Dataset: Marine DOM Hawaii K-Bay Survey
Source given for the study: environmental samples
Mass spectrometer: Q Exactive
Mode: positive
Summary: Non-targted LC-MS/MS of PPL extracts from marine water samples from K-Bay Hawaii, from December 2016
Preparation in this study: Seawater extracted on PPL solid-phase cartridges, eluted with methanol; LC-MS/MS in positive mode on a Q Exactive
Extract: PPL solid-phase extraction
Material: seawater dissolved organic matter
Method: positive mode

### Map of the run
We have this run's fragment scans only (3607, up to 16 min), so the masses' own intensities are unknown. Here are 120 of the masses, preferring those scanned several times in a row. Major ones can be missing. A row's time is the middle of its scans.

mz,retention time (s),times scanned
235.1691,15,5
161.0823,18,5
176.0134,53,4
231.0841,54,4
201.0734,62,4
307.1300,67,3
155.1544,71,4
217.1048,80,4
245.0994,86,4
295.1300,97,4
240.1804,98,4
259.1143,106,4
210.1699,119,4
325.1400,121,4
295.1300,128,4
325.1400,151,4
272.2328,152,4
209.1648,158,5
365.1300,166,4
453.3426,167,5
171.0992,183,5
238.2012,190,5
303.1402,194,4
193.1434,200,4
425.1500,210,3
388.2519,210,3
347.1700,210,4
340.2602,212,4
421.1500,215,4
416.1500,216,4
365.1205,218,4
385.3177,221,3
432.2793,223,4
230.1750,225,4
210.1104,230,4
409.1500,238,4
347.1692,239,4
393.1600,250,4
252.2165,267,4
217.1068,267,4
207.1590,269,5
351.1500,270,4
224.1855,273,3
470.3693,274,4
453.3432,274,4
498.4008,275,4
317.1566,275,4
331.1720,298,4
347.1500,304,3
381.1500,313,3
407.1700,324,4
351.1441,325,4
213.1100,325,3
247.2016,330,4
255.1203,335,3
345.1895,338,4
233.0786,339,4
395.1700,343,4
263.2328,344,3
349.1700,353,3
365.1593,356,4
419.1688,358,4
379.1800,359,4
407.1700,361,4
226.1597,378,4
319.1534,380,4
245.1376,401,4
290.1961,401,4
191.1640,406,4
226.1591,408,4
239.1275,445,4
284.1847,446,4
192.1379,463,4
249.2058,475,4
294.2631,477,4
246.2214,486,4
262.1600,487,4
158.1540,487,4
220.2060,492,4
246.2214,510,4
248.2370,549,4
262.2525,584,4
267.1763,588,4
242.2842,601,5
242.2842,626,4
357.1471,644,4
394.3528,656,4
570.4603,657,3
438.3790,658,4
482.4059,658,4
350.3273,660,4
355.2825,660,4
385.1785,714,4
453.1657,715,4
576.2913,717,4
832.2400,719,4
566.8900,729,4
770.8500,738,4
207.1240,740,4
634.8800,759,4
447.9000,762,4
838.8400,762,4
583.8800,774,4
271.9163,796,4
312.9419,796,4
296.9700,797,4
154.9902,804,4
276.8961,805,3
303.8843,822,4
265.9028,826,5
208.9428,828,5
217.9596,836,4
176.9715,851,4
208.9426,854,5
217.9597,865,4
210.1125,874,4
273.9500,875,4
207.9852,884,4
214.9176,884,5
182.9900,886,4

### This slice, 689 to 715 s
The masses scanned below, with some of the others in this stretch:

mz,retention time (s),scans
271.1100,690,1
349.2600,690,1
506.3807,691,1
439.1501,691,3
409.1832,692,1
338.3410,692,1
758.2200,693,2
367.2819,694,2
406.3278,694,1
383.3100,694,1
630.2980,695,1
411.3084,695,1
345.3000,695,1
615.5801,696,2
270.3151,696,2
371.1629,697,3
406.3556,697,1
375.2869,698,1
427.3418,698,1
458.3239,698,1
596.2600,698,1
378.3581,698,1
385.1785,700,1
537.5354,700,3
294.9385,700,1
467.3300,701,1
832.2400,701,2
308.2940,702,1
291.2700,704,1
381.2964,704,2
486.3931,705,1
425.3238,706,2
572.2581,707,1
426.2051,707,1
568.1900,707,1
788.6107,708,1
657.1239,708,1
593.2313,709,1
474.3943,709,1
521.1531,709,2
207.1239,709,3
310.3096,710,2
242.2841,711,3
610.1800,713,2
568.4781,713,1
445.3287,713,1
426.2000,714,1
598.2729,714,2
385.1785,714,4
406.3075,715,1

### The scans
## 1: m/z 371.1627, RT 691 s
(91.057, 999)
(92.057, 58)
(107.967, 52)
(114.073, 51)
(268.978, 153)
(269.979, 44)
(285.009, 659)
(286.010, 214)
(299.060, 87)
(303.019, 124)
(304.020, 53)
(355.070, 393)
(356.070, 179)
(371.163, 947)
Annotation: Likely metal adduct ion. Estimated probability 0.61.

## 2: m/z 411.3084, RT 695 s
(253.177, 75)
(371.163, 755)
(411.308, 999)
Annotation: Ion formula probably C22H44NaO5+. This ion alone may not settle the call.

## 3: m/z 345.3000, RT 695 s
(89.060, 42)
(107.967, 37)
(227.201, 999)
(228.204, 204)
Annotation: [M+H]+ of C20H40O4; a weak lead is 2-(2-butoxyethoxy)ethyl dodecanoate, CCCCCCCCCCCC(=O)OCCOCCOCCCC or something close to it. Estimated probability 0.53. Class: Fatty Acyls.
Peaks:
- m/z 227.201 C14H27O2+ loss of C6H14O2

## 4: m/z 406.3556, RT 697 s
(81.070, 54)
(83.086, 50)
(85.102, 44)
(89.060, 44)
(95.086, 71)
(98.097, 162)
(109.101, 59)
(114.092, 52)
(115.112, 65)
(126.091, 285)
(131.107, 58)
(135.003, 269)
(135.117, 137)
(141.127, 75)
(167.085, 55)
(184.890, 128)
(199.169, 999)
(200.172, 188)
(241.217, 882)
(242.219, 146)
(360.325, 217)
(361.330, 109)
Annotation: Low-mass fragments fit 135.117 C10H15+, 114.092 C6H12NO+, 109.101 C8H13+, 98.097 C6H12N+, 95.086 C7H11+, 83.086 C6H11+, 81.070 C6H9+.

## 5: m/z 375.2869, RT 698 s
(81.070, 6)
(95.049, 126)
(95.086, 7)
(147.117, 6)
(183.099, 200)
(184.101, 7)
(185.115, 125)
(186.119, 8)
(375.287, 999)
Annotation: Tentative formulas, best first: C22H40NaO3+ 0.16.

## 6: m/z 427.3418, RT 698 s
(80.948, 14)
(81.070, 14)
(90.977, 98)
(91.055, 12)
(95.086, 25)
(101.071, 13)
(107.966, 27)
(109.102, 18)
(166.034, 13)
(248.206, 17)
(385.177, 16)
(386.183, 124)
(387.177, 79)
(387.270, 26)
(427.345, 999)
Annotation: Low-mass fragments fit 109.102 C8H13+, 101.071 C4H9N2O+, 95.086 C7H11+, 91.055 C7H7+, 81.070 C6H9+.

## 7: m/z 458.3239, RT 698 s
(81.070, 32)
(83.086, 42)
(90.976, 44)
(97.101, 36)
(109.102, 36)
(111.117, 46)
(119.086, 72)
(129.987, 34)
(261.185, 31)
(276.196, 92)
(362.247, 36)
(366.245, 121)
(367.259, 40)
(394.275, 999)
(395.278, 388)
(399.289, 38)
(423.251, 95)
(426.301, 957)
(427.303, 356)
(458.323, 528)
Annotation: Likely formula C28H43NO4 ([M+H]+, ion C28H44NO4+). Estimated probability 0.73.
Peaks:
- m/z 83.086 C6H11+
- m/z 111.117 C8H15+
- m/z 119.086 C9H11+
- m/z 276.196 C17H26NO2+ loss of C11H18O2
- m/z 394.275 C26H36NO2+
- m/z 426.301 C27H40NO3+ loss of CH4O
- m/z 458.323 C28H44NO4+ (precursor)

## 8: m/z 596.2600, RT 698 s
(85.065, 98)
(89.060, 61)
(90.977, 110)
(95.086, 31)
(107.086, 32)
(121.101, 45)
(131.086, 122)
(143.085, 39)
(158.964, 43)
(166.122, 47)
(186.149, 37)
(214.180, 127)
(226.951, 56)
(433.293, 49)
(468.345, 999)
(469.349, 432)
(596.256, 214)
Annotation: Low-mass fragments fit 131.086 C10H11+, 89.060 C4H9O2+.

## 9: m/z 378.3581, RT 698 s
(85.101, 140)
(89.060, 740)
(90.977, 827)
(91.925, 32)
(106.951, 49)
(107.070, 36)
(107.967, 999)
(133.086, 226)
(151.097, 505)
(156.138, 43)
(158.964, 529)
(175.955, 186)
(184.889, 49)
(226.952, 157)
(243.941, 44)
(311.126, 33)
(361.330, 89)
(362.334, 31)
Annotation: Likely formula C21H44O4 ([M+NH4]+, ion C21H48NO4+). Some main peaks are unassigned, so the spectrum may be mixed.

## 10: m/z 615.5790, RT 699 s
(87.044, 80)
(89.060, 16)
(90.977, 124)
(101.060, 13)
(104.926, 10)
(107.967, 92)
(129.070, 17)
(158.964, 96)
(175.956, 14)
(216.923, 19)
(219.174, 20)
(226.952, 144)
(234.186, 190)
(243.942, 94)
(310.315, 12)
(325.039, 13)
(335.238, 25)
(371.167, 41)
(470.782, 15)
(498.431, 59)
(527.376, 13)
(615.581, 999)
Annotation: Low-mass fragments fit 129.070 C10H9+, 89.060 C4H9O2+, 87.044 C4H7O2+.

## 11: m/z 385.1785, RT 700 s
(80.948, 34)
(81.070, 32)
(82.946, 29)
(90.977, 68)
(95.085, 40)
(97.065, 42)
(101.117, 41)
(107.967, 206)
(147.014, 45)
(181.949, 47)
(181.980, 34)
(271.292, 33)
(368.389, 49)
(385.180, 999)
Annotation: Low-mass fragments fit 95.085 C7H11+, 81.070 C6H9+.

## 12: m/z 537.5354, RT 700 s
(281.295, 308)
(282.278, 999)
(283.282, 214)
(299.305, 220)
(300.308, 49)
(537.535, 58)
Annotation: [M+H]+ of C34H68N2O2; a weak lead is N-[2-(hexadecanoylamino)ethyl]hexadecanamide, CCCCCCCCCCCCCCCC(=O)NCCNC(=O)CCCCCCCCCCCCCCC or something close to it. Estimated probability 0.68.
Peaks:
- m/z 281.295 C18H37N2+
- m/z 282.278 C18H36NO+
- m/z 299.305 C18H39N2O+
- m/z 537.535 C34H69N2O2+ (precursor)

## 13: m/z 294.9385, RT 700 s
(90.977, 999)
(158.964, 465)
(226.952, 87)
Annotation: Likely salt cluster ion. Estimated probability 0.80.

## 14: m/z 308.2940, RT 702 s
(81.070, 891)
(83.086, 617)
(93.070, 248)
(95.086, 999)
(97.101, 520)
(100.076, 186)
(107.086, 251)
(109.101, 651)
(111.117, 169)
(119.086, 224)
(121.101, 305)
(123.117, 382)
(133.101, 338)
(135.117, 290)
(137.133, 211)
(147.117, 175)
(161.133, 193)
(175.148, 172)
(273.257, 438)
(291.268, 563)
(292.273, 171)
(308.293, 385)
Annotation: Likely formula C20H37NO ([M+H]+, ion C20H38NO+). Estimated probability 0.89.
Peaks:
- m/z 81.070 C6H9+
- m/z 83.086 C6H11+
- m/z 93.070 C7H9+
- m/z 95.086 C7H11+
- m/z 97.101 C7H13+
- m/z 100.076 C5H10NO+
- m/z 107.086 C8H11+
- m/z 109.101 C8H13+ loss of C12H25NO
- m/z 111.117 C8H15+ loss of C12H23NO
- m/z 119.086 C9H11+
- m/z 121.101 C9H13+ loss of C11H25NO
- m/z 123.117 C9H15+ loss of C11H23NO
- m/z 133.101 C10H13+
- m/z 135.117 C10H15+ loss of C10H23NO
- m/z 137.133 C10H17+ loss of C10H21NO
- m/z 147.117 C11H15+
- m/z 161.133 C12H17+
- m/z 273.257 C20H33+ loss of H2O + NH3
- m/z 291.268 C20H35O+ loss of NH3
- m/z 308.293 C20H38NO+ (precursor)

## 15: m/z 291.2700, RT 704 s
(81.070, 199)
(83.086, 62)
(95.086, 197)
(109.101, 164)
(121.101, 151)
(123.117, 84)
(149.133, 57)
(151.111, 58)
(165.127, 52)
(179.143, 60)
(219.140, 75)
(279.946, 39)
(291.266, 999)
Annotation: Ion formula probably C20H35O+. This scan alone may not settle the call. Estimated probability 0.73.
Peaks:
- m/z 81.070 C6H9+
- m/z 83.086 C6H11+
- m/z 95.086 C7H11+ loss of C13H24O
- m/z 109.101 C8H13+ loss of C12H22O
- m/z 121.101 C9H13+ loss of C11H22O
- m/z 123.117 C9H15+ loss of C11H20O
- m/z 149.133 C11H17+ loss of C9H18O
- m/z 151.111 C10H15O+ loss of C10H20
- m/z 165.127 C11H17O+ loss of C9H18
- m/z 179.143 C12H19O+ loss of C8H16
- m/z 291.266 C20H35O+ (precursor)

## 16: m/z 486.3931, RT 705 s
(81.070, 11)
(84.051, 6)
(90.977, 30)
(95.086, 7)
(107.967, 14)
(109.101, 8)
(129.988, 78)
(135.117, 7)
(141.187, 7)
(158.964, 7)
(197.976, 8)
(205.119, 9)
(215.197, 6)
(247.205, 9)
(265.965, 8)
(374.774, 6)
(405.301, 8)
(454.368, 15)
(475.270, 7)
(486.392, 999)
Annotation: Losses from the precursor: CH4O to 454.368. Low-mass fragments fit 135.117 C10H15+, 109.101 C8H13+, 95.086 C7H11+, 81.070 C6H9+.

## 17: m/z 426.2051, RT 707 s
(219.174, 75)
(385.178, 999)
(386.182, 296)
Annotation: Tentative formulas, best first: C28H28NO3+ 0.21.

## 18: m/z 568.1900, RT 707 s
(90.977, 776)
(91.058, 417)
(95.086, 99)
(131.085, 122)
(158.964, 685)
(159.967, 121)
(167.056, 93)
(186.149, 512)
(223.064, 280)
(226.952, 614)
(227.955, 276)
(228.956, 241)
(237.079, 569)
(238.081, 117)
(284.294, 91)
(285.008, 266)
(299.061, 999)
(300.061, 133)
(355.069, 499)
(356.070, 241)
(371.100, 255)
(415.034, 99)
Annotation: Likely siloxane background ion. This scan alone may not settle the call. Estimated probability 0.93.

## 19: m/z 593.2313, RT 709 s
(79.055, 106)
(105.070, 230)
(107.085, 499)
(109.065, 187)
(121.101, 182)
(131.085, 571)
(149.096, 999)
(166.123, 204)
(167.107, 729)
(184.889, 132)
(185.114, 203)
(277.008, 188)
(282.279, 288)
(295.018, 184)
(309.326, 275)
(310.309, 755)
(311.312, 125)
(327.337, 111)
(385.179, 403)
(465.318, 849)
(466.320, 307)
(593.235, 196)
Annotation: Low-mass fragments fit 131.085 C10H11+, 121.101 C9H13+, 107.085 C8H11+, 105.070 C8H9+, 79.055 C6H7+.

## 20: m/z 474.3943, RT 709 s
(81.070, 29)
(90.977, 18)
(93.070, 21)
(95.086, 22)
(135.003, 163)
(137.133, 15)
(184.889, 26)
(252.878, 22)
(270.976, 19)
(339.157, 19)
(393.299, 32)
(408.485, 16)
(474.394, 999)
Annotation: Low-mass fragments fit 137.133 C10H17+, 95.086 C7H11+, 93.070 C7H9+, 81.070 C6H9+.

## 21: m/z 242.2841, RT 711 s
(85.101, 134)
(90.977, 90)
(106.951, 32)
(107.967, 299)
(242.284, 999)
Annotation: Composition C16H36N+; not identified further.

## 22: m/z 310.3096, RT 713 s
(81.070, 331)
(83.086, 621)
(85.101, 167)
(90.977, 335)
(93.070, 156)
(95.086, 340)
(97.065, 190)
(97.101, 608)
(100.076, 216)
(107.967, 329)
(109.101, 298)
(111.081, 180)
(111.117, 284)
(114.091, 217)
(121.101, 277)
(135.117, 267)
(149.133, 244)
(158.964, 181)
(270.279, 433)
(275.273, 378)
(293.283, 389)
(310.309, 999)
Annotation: Composition C20H40NO+; not identified further. Estimated probability 1.00.
Peaks:
- m/z 81.070 C6H9+
- m/z 83.086 C6H11+
- m/z 85.101 C6H13+
- m/z 93.070 C7H9+
- m/z 95.086 C7H11+
- m/z 97.065 C6H9O+
- m/z 97.101 C7H13+
- m/z 100.076 C5H10NO+
- m/z 109.101 C8H13+
- m/z 111.081 C7H11O+ loss of C13H29N
- m/z 111.117 C8H15+ loss of C12H25NO
- m/z 114.091 C6H12NO+ loss of C14H28
- m/z 121.101 C9H13+
- m/z 135.117 C10H15+
- m/z 149.133 C11H17+
- m/z 270.279 C17H36NO+ loss of C3H4
- m/z 275.273 C20H35+ loss of H2O + NH3
- m/z 293.283 C20H37O+ loss of NH3
- m/z 310.309 C20H40NO+ (precursor)

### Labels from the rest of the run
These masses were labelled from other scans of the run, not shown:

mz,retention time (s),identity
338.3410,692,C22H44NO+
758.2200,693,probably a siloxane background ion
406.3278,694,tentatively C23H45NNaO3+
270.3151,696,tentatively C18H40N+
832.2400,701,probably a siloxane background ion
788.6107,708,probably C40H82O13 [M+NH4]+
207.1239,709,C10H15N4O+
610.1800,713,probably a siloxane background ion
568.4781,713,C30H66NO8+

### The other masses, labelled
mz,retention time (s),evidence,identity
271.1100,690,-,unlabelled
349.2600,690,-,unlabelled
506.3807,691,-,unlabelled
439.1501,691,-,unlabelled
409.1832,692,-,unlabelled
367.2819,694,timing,"probably [M+Na]+ of the molecule that gives 345.3000 (tentatively 2-(2-butoxyethoxy)ethyl dodecanoate or an isomer), usually a lab contaminant"
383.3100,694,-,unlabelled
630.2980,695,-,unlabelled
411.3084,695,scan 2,tentatively C22H44NaO5+
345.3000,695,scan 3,"tentatively 2-(2-butoxyethoxy)ethyl dodecanoate or an isomer, C20H40O4 [M+H]+, usually a lab contaminant"
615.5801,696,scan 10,unlabelled
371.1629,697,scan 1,probably a metal adduct ion
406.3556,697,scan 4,unlabelled
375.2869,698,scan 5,unlabelled
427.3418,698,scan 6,unlabelled
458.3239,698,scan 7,probably C28H43NO4 [M+H]+
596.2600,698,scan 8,unlabelled
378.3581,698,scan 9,probably C21H44O4 [M+NH4]+ (the spectrum may be mixed)
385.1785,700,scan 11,unlabelled
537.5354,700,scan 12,"tentatively N-[2-(hexadecanoylamino)ethyl]hexadecanamide or an isomer, C34H68N2O2 [M+H]+, usually a lab contaminant"
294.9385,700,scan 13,probably a salt cluster ion
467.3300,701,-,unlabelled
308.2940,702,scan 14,probably C20H37NO [M+H]+
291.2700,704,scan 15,tentatively C20H35O+
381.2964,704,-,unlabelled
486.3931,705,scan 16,unlabelled
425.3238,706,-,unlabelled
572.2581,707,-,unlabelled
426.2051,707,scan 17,unlabelled
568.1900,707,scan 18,probably a siloxane background ion
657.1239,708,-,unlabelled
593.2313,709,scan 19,unlabelled
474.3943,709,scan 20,unlabelled
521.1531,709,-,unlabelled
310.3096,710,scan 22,C20H40NO+
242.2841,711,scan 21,probably C16H36N+
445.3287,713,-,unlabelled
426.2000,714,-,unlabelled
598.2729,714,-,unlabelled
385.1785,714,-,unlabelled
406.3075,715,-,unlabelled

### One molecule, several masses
- At 695 s, 2 masses probably come from one molecule, tentatively 2-(2-butoxyethoxy)ethyl dodecanoate or an isomer (C20H40O4), usually a lab contaminant: 345.3000 [M+H]+ and 367.2819 [M+Na]+.